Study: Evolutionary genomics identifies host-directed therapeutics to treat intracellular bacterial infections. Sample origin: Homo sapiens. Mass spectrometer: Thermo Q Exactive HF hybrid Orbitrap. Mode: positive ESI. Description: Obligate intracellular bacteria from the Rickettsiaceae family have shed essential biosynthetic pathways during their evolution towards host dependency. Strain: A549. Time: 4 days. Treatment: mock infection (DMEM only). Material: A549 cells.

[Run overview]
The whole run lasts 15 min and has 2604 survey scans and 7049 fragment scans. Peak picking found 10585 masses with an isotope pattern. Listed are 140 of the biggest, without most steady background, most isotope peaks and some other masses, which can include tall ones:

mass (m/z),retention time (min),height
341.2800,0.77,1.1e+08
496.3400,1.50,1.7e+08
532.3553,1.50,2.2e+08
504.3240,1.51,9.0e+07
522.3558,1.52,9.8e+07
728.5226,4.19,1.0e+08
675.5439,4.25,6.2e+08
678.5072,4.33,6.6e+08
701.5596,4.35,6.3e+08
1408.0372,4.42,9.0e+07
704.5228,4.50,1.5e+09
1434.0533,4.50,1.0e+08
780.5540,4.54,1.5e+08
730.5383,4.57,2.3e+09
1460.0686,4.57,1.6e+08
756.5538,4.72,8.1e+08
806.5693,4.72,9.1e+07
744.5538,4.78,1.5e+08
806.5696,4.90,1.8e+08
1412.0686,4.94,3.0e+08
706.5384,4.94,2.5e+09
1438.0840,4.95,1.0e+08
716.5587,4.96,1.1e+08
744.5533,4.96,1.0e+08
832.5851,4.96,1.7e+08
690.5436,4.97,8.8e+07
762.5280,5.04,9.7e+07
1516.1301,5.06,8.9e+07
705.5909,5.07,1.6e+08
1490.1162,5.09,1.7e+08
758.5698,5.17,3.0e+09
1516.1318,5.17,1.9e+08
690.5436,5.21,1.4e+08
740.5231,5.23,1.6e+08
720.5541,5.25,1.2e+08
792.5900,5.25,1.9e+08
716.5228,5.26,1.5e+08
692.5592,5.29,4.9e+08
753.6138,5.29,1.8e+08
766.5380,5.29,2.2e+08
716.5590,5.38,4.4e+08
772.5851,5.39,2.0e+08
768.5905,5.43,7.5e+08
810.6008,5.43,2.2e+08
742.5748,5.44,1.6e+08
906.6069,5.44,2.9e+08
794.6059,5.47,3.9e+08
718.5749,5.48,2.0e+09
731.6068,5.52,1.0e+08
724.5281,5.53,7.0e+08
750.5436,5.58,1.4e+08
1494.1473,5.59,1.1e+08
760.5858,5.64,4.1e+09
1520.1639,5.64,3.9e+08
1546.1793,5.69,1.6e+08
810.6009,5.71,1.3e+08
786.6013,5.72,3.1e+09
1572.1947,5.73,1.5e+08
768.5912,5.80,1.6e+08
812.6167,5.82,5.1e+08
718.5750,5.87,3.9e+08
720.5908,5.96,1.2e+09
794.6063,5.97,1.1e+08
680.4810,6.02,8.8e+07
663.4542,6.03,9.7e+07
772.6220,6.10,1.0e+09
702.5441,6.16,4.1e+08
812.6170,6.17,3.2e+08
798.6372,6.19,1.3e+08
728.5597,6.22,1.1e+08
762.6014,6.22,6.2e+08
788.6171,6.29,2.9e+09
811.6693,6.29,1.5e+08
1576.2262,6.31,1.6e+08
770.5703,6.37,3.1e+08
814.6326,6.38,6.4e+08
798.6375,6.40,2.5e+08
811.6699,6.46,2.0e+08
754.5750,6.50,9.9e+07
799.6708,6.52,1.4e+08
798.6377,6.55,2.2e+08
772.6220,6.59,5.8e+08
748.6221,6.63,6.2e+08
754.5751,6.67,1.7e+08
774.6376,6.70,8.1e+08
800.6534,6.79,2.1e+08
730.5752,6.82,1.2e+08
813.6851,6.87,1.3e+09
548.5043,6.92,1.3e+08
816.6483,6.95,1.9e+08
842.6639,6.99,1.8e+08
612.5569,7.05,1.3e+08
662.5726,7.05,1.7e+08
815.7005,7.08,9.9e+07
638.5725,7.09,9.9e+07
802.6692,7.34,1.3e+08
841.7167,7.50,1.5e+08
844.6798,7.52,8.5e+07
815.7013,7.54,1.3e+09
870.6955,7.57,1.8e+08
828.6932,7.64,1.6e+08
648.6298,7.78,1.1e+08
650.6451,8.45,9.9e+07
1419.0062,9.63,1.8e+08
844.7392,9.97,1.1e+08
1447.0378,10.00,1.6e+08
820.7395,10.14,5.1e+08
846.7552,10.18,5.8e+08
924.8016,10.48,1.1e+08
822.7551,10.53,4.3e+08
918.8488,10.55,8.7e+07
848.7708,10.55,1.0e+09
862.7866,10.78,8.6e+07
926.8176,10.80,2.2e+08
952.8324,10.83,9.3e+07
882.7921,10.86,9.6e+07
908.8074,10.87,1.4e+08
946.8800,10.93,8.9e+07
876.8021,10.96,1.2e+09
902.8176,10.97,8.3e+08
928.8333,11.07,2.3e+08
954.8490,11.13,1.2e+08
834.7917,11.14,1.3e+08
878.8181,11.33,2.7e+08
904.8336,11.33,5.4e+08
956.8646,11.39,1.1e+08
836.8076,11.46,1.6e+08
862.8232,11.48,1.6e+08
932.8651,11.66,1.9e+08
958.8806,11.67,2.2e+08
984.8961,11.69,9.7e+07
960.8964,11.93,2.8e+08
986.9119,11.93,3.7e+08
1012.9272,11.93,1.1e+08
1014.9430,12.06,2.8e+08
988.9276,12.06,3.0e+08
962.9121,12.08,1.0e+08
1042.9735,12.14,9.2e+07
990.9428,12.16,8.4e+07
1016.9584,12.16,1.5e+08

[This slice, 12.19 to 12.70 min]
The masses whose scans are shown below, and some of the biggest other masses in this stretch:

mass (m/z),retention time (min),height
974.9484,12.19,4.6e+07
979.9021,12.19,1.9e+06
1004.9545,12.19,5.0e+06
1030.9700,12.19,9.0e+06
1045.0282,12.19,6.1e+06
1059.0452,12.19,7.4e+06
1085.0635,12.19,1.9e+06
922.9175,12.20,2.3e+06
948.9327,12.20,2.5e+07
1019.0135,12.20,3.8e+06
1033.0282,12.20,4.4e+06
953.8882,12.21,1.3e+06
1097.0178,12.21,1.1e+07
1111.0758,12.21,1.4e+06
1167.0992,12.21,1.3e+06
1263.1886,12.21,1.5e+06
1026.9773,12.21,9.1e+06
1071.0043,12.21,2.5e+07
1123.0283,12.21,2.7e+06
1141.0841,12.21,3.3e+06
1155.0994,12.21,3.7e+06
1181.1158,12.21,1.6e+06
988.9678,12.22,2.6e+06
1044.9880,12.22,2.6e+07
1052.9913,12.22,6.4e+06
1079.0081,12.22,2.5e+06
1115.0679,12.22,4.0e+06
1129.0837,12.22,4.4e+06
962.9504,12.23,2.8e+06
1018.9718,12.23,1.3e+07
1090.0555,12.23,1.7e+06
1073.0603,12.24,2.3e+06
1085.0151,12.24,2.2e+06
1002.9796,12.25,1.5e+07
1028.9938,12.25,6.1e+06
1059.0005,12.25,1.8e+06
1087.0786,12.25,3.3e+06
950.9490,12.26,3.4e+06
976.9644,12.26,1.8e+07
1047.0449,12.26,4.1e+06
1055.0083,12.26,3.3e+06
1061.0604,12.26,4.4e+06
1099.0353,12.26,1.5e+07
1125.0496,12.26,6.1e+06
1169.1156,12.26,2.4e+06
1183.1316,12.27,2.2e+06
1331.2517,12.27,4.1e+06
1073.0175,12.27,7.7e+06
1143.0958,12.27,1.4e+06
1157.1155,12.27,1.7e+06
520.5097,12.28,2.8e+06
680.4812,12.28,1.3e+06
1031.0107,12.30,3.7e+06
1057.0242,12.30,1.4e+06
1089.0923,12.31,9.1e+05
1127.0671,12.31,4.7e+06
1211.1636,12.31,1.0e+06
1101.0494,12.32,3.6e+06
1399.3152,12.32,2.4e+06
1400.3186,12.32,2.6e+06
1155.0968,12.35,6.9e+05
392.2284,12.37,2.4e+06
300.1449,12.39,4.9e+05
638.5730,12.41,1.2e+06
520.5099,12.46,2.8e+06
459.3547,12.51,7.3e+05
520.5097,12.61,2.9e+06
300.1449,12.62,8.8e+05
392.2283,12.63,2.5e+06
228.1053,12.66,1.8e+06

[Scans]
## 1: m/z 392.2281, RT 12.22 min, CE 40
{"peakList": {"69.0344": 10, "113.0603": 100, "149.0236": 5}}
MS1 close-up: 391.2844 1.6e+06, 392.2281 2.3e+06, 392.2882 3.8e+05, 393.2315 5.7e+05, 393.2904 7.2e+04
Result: Ion C18H34NO8+, likely [M+NH4]+ of C18H30O8; structure open.
Structure candidates for C18H30O8 [M+NH4]+, most likely first:
  C=C(C)C(=O)OCCOCCOCCOCCOCCOC(=O)C(=C)C, p=0.53
  not listed, p=0.47
Peak formulas, by exact mass:
  69.0344 C4H5O+
  113.0603 C6H9O2+
  149.0236 C8H5O3+

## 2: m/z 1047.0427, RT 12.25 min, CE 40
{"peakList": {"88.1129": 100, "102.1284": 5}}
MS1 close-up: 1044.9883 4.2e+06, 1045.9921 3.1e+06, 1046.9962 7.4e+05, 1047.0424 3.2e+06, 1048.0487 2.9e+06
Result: By mass alone: 102.1284 C6H16N+, 88.1129 C5H14N+.

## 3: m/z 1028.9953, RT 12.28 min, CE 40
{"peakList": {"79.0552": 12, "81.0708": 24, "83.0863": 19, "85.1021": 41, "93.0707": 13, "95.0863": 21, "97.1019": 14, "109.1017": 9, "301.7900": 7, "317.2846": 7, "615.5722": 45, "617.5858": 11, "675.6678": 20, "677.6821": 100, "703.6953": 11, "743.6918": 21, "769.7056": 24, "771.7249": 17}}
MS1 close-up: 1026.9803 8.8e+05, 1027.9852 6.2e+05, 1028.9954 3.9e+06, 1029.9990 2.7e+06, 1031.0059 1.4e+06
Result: The ion is C67H130NO5+.

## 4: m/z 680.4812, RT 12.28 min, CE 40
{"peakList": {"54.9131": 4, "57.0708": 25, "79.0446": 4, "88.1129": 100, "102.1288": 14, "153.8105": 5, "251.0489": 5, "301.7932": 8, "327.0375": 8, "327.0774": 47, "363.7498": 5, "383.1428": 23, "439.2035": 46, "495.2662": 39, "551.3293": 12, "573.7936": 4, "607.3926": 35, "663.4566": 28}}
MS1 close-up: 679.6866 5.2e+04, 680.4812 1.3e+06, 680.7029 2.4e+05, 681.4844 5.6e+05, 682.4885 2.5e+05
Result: Ion formula probably C42H67NO4P+.
Peak formulas, by exact mass:
  57.0708 C4H9+
  251.0489 C12H12O4P+
  383.1428 C22H24O4P+
  663.4566 C42H64O4P+ (loss of NH3)

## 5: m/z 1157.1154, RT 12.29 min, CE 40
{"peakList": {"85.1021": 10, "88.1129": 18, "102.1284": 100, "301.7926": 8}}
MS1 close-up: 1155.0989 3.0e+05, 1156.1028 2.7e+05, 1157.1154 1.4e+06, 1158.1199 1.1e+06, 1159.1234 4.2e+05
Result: Ion formula probably C75H146NO6+.
Peak formulas, by exact mass:
  85.1021 C6H13+

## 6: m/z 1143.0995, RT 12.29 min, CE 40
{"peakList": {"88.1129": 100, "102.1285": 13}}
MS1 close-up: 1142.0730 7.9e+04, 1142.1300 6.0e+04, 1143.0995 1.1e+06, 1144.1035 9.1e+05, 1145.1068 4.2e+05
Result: By mass alone: 102.1285 C6H16N+, 88.1129 C5H14N+.

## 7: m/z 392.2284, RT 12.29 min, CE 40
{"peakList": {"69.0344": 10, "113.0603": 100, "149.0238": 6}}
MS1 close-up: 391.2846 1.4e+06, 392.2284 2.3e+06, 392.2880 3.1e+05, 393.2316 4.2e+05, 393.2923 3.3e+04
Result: Ion C18H34NO8+, likely [M+NH4]+ of C18H30O8; structure open.
Structure candidates for C18H30O8 [M+NH4]+, most likely first:
  C=C(C)C(=O)OCCOCCOCCOCCOCCOC(=O)C(=C)C, p=0.53
  not listed, p=0.47
Peak formulas, by exact mass:
  69.0344 C4H5O+
  113.0603 C6H9O2+
  149.0238 C8H5O3+

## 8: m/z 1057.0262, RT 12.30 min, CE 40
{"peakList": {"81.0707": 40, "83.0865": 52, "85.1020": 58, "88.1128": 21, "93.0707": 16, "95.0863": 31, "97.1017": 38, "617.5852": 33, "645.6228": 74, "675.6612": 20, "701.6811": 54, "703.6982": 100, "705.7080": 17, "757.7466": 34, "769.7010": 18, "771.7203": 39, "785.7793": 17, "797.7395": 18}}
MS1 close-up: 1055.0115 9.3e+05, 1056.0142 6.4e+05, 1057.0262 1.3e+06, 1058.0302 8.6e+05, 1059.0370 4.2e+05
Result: Ion formula probably C69H134NO5+.
Peak formulas, by exact mass:
  81.0707 C6H9+
  83.0865 C6H11+
  85.1020 C6H13+
  93.0707 C7H9+
  95.0863 C7H11+
  97.1017 C7H13+
  645.6228 C43H81O3+
  757.7466 C51H97O3+
  785.7793 C53H101O3+

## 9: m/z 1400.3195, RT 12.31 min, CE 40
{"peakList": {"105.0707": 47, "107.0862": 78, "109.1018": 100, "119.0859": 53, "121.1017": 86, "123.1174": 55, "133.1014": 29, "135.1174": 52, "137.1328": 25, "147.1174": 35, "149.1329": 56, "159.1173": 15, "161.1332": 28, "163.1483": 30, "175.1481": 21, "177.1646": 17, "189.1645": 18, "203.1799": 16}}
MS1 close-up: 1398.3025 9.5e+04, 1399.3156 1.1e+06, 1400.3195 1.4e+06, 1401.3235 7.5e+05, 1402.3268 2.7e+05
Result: By mass alone: 161.1332 C12H17+, 147.1174 C11H15+, 135.1174 C10H15+, 123.1174 C9H15+, 121.1017 C9H13+, 119.0859 C9H11+, 109.1018 C8H13+, 107.0862 C8H11+, 105.0707 C8H9+.

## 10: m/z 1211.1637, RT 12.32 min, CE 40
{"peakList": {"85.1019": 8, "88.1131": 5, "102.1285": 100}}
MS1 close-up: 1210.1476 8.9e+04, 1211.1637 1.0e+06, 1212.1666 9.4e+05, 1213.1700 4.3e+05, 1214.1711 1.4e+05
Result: By mass alone: 102.1285 C6H16N+, 85.1019 C6H13+.

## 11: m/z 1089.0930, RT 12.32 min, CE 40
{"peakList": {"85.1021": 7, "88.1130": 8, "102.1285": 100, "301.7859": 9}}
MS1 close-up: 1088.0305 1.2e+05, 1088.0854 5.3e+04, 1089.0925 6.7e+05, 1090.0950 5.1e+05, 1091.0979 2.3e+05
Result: By mass alone: 102.1285 C6H16N+, 88.1130 C5H14N+, 85.1021 C6H13+.

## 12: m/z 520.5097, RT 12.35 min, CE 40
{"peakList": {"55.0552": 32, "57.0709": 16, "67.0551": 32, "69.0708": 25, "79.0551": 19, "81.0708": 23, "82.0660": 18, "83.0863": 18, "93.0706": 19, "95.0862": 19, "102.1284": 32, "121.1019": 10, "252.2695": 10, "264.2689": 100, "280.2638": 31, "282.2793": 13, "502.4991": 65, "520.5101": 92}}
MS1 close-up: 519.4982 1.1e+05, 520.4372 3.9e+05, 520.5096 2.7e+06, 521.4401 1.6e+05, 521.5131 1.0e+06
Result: ceramide; Cer 18:1;O2/16:0; C34H67NO3; [M+H-H2O]+. Double-bond positions are not determined.
Peak formulas, by exact mass:
  55.0552 C4H7+
  57.0709 C4H9+
  67.0551 C5H7+
  69.0708 C5H9+
  79.0551 C6H7+
  81.0708 C6H9+
  82.0660 C5H8N+
  83.0863 C6H11+
  93.0706 C7H9+
  95.0862 C7H11+
  102.1284 C6H16N+
  121.1019 C9H13+
  252.2695 C17H34N+
  520.5101 C34H66NO2+ (precursor)

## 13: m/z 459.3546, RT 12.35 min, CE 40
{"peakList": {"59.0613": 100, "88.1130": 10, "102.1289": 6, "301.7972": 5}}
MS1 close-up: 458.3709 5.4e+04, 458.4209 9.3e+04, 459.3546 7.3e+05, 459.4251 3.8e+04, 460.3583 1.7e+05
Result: By mass alone: 102.1289 C6H16N+, 88.1130 C5H14N+, 59.0613 C2H7N2+. Tentative formulas, best first: C23H47N4O5+ 0.43.

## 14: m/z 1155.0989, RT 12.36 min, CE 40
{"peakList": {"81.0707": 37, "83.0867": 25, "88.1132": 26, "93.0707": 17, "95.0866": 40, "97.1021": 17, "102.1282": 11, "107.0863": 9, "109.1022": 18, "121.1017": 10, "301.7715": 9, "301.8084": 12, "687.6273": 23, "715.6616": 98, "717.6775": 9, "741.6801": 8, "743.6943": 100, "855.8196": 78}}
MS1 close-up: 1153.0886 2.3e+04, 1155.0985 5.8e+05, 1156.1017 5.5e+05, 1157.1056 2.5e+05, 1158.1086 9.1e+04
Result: The ion is C75H144NO6+. Class: Glycerolipids.
Peak formulas, by exact mass:
  81.0707 C6H9+
  83.0867 C6H11+
  93.0707 C7H9+
  95.0866 C7H11+
  97.1021 C7H13+
  107.0863 C8H11+
  109.1022 C8H13+
  121.1017 C9H13+
  741.6801 C49H89O4+
  743.6943 C49H91O4+
  855.8196 C57H107O4+

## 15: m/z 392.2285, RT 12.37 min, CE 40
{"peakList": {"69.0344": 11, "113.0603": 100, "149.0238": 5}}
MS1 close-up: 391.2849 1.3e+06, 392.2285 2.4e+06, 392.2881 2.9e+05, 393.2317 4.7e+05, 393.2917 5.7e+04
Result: Ion C18H34NO8+, likely [M+NH4]+ of C18H30O8; structure open.
Structure candidates for C18H30O8 [M+NH4]+, most likely first:
  C=C(C)C(=O)OCCOCCOCCOCCOCCOC(=O)C(=C)C, p=0.53
  not listed, p=0.47
Peak formulas, by exact mass:
  69.0344 C4H5O+
  113.0603 C6H9O2+
  149.0238 C8H5O3+

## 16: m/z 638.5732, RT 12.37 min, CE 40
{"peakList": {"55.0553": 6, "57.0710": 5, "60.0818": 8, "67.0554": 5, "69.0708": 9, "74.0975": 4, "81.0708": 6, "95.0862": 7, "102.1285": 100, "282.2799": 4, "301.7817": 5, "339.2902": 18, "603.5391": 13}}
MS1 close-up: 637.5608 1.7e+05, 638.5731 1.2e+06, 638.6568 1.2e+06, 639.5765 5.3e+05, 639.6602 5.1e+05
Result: The ion is C39H76NO5+.
Peak formulas, by exact mass:
  55.0553 C4H7+
  57.0710 C4H9+
  67.0554 C5H7+
  69.0708 C5H9+
  81.0708 C6H9+
  95.0862 C7H11+
  603.5391 C39H71O4+ (loss of H2O + NH3)

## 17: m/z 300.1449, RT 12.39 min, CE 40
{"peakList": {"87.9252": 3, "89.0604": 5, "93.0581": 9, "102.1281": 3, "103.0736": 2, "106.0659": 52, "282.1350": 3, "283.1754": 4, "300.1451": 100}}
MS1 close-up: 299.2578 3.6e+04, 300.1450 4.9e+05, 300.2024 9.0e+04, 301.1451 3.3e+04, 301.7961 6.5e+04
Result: Formula only (level 4): C14H21NO6, [M+H]+.
Peak formulas, by exact mass:
  89.0604 C4H9O2+
  93.0581 C6H7N+•
  102.1281 C6H16N+
  106.0659 C7H8N+
  282.1350 C14H20NO5+ (loss of H2O)
  300.1451 C14H22NO6+ (precursor)

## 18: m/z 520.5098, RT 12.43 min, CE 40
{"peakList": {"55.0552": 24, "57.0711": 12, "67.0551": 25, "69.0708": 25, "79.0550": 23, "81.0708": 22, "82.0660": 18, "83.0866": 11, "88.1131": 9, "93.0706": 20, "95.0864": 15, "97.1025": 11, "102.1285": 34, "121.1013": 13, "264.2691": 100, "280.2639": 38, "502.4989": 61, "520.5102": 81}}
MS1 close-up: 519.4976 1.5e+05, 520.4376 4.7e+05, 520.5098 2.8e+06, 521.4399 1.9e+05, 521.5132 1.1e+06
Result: [M+H-H2O]+ of Cer 18:1;O2/16:0, C34H67NO3 (rule-based lipid annotation).
Peak formulas, by exact mass:
  55.0552 C4H7+
  57.0711 C4H9+
  67.0551 C5H7+
  69.0708 C5H9+
  79.0550 C6H7+
  81.0708 C6H9+
  82.0660 C5H8N+
  83.0866 C6H11+
  88.1131 C5H14N+
  93.0706 C7H9+
  95.0864 C7H11+
  97.1025 C7H13+
  102.1285 C6H16N+
  121.1013 C9H13+
  520.5102 C34H66NO2+ (precursor)

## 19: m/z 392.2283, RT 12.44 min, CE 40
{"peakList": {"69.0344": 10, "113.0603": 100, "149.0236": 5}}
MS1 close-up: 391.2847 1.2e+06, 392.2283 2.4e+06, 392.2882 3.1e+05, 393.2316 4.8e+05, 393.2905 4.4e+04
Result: Ion C18H34NO8+, likely [M+NH4]+ of C18H30O8; structure open.
Structure candidates for C18H30O8 [M+NH4]+, most likely first:
  C=C(C)C(=O)OCCOCCOCCOCCOCCOC(=O)C(=C)C, p=0.53
  not listed, p=0.47
Peak formulas, by exact mass:
  69.0344 C4H5O+
  113.0603 C6H9O2+
  149.0236 C8H5O3+

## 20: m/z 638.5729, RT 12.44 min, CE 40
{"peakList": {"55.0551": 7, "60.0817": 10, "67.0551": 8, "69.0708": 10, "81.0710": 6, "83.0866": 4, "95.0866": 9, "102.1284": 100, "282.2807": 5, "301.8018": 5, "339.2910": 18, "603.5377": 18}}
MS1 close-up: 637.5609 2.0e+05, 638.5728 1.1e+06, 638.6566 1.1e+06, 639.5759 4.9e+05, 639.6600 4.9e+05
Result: The ion is C39H76NO5+. Class: Glycerolipids.
Peak formulas, by exact mass:
  55.0551 C4H7+
  67.0551 C5H7+
  69.0708 C5H9+
  81.0710 C6H9+
  83.0866 C6H11+
  95.0866 C7H11+
  282.2807 C18H36NO+
  339.2910 C21H39O3+
  603.5377 C39H71O4+ (loss of H2O + NH3)

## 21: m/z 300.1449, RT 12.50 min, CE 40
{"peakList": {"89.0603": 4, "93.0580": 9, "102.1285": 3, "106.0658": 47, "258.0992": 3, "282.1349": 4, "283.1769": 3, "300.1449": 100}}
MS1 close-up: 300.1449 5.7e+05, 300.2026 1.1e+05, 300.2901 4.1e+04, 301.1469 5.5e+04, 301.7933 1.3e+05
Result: Level 4: C14H21NO6 | [M+H]+.
Peak formulas, by exact mass:
  89.0603 C4H9O2+
  93.0580 C6H7N+•
  102.1285 C6H16N+
  106.0658 C7H8N+
  258.0992 C11H16NO6+ (loss of C3H6)
  282.1349 C14H20NO5+ (loss of H2O)
  300.1449 C14H22NO6+ (precursor)

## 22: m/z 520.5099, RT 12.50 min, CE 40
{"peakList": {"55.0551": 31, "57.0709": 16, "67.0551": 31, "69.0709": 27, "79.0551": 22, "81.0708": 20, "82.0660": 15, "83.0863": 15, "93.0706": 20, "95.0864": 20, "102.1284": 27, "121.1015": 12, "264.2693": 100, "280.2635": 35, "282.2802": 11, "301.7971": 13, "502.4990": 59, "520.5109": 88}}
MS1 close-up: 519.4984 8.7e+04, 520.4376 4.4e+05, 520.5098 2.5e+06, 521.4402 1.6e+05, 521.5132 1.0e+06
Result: [M+H-H2O]+ of Cer 18:1;O2/16:0, C34H67NO3 (rule-based lipid annotation).
Peak formulas, by exact mass:
  55.0551 C4H7+
  57.0709 C4H9+
  67.0551 C5H7+
  69.0709 C5H9+
  79.0551 C6H7+
  81.0708 C6H9+
  82.0660 C5H8N+
  83.0863 C6H11+
  93.0706 C7H9+
  95.0864 C7H11+
  102.1284 C6H16N+
  121.1015 C9H13+
  282.2802 C18H36NO+
  520.5109 C34H66NO2+ (precursor)

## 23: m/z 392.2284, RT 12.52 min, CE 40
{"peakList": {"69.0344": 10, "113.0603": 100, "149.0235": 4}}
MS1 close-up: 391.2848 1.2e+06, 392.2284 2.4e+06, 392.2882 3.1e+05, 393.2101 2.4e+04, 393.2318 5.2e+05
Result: Ion C18H34NO8+, likely [M+NH4]+ of C18H30O8; structure open.
Structure candidates for C18H30O8 [M+NH4]+, most likely first:
  C=C(C)C(=O)OCCOCCOCCOCCOCCOC(=O)C(=C)C, p=0.53
  not listed, p=0.47
Peak formulas, by exact mass:
  69.0344 C4H5O+
  113.0603 C6H9O2+
  149.0235 C8H5O3+

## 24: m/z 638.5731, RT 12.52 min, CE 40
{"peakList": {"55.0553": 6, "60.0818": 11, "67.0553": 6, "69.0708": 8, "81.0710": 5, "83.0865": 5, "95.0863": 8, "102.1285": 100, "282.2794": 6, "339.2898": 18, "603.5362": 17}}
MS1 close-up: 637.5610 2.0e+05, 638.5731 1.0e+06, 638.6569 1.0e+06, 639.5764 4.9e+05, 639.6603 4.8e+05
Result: The ion is C39H76NO5+. Class: Glycerolipids.
Peak formulas, by exact mass:
  55.0553 C4H7+
  67.0553 C5H7+
  69.0708 C5H9+
  81.0710 C6H9+
  83.0865 C6H11+
  95.0863 C7H11+

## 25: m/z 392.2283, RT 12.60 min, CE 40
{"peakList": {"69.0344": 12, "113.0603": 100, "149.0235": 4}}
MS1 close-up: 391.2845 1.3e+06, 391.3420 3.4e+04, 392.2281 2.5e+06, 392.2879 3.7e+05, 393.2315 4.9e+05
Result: Ion C18H34NO8+, likely [M+NH4]+ of C18H30O8; structure open.
Structure candidates for C18H30O8 [M+NH4]+, most likely first:
  C=C(C)C(=O)OCCOCCOCCOCCOCCOC(=O)C(=C)C, p=0.53
  not listed, p=0.47
Peak formulas, by exact mass:
  69.0344 C4H5O+
  113.0603 C6H9O2+
  149.0235 C8H5O3+

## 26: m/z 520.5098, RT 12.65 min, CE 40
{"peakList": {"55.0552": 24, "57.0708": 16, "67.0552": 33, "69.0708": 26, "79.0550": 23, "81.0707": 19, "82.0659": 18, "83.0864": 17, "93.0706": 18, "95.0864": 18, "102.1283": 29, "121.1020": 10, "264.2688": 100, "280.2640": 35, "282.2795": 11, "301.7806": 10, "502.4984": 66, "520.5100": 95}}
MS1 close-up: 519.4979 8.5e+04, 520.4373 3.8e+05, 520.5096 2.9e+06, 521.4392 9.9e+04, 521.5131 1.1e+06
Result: Lipid: Cer 18:1;O2/16:0 (C34H67NO3, [M+H-H2O]+).
Peak formulas, by exact mass:
  55.0552 C4H7+
  57.0708 C4H9+
  67.0552 C5H7+
  69.0708 C5H9+
  79.0550 C6H7+
  81.0707 C6H9+
  82.0659 C5H8N+
  83.0864 C6H11+
  93.0706 C7H9+
  95.0864 C7H11+
  102.1283 C6H16N+
  121.1020 C9H13+
  520.5100 C34H66NO2+ (precursor)

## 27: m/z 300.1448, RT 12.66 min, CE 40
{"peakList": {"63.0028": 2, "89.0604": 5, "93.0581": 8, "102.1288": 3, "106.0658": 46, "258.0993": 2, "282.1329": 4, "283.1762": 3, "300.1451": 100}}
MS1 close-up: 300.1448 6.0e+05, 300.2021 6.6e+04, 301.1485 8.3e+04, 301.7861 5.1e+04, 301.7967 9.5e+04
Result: Best formula C14H21NO6 as [M+H]+; not identified further.
Peak formulas, by exact mass:
  89.0604 C4H9O2+
  93.0581 C6H7N+•
  102.1288 C6H16N+
  106.0658 C7H8N+
  258.0993 C11H16NO6+ (loss of C3H6)
  300.1451 C14H22NO6+ (precursor)

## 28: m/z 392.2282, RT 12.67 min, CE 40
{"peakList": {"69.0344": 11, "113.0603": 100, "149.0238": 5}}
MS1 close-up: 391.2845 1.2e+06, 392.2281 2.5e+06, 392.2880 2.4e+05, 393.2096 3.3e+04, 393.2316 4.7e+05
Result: Ion C18H34NO8+, likely [M+NH4]+ of C18H30O8; structure open.
Structure candidates for C18H30O8 [M+NH4]+, most likely first:
  C=C(C)C(=O)OCCOCCOCCOCCOCCOC(=O)C(=C)C, p=0.53
  not listed, p=0.47
Peak formulas, by exact mass:
  69.0344 C4H5O+
  113.0603 C6H9O2+
  149.0238 C8H5O3+

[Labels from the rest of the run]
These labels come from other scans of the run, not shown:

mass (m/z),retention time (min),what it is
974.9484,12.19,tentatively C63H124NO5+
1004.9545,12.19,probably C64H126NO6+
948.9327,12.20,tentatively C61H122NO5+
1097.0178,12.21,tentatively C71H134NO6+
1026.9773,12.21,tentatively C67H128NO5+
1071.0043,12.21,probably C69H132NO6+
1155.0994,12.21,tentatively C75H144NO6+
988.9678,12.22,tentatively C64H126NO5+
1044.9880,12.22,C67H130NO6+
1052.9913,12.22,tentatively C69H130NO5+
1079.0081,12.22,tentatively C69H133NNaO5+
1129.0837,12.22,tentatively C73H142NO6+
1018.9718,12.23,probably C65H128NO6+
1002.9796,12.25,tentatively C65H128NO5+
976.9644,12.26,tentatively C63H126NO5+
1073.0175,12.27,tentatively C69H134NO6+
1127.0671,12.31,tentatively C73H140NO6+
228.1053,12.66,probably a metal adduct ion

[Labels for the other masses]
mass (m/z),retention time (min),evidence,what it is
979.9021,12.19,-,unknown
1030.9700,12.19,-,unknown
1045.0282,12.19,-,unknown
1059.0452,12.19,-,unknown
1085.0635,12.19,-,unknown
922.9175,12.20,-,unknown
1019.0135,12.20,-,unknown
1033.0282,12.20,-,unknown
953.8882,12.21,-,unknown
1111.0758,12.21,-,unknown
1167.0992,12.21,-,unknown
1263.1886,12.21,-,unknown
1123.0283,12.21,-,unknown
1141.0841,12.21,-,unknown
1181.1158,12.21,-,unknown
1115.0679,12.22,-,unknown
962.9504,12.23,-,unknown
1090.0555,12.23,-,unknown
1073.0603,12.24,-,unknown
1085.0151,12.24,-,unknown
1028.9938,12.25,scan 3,probably C67H130NO5+
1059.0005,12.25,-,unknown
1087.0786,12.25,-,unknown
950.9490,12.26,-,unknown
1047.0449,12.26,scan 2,unknown
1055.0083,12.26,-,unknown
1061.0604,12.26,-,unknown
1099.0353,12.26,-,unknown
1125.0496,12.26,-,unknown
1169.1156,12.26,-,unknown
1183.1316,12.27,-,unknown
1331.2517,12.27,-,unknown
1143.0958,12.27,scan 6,unknown
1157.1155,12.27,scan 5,tentatively C75H146NO6+
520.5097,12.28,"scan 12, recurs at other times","Cer 18:1;O2/16:0, C34H67NO3 [M+H-H2O]+ (perhaps background, or a peak's tail)"
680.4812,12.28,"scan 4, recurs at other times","tentatively C42H67NO4P+ (perhaps background, or a peak's tail)"
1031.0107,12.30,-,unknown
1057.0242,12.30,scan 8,tentatively C69H134NO5+
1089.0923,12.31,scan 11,unknown
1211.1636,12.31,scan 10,unknown
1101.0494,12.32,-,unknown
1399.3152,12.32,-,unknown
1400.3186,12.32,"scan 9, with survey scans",probably an isotope peak of 1399.3152
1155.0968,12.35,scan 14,C75H144NO6+
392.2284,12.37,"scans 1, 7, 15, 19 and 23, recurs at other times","probably C18H30O8 [M+NH4]+ (perhaps background, or a peak's tail)"
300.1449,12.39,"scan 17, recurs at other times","probably C14H21NO6 [M+H]+ (perhaps background, or a peak's tail)"
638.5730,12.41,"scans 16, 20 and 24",C39H76NO5+
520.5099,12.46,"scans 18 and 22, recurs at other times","Cer 18:1;O2/16:0, C34H67NO3 [M+H-H2O]+ (perhaps background, or a peak's tail)"
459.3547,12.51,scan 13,unknown
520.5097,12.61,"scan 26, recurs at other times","Cer 18:1;O2/16:0, C34H67NO3 [M+H-H2O]+ (perhaps background, or a peak's tail)"
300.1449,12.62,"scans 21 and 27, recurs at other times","probably C14H21NO6 [M+H]+ (perhaps background, or a peak's tail)"
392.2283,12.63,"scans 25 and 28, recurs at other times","probably C18H30O8 [M+NH4]+ (perhaps background, or a peak's tail)"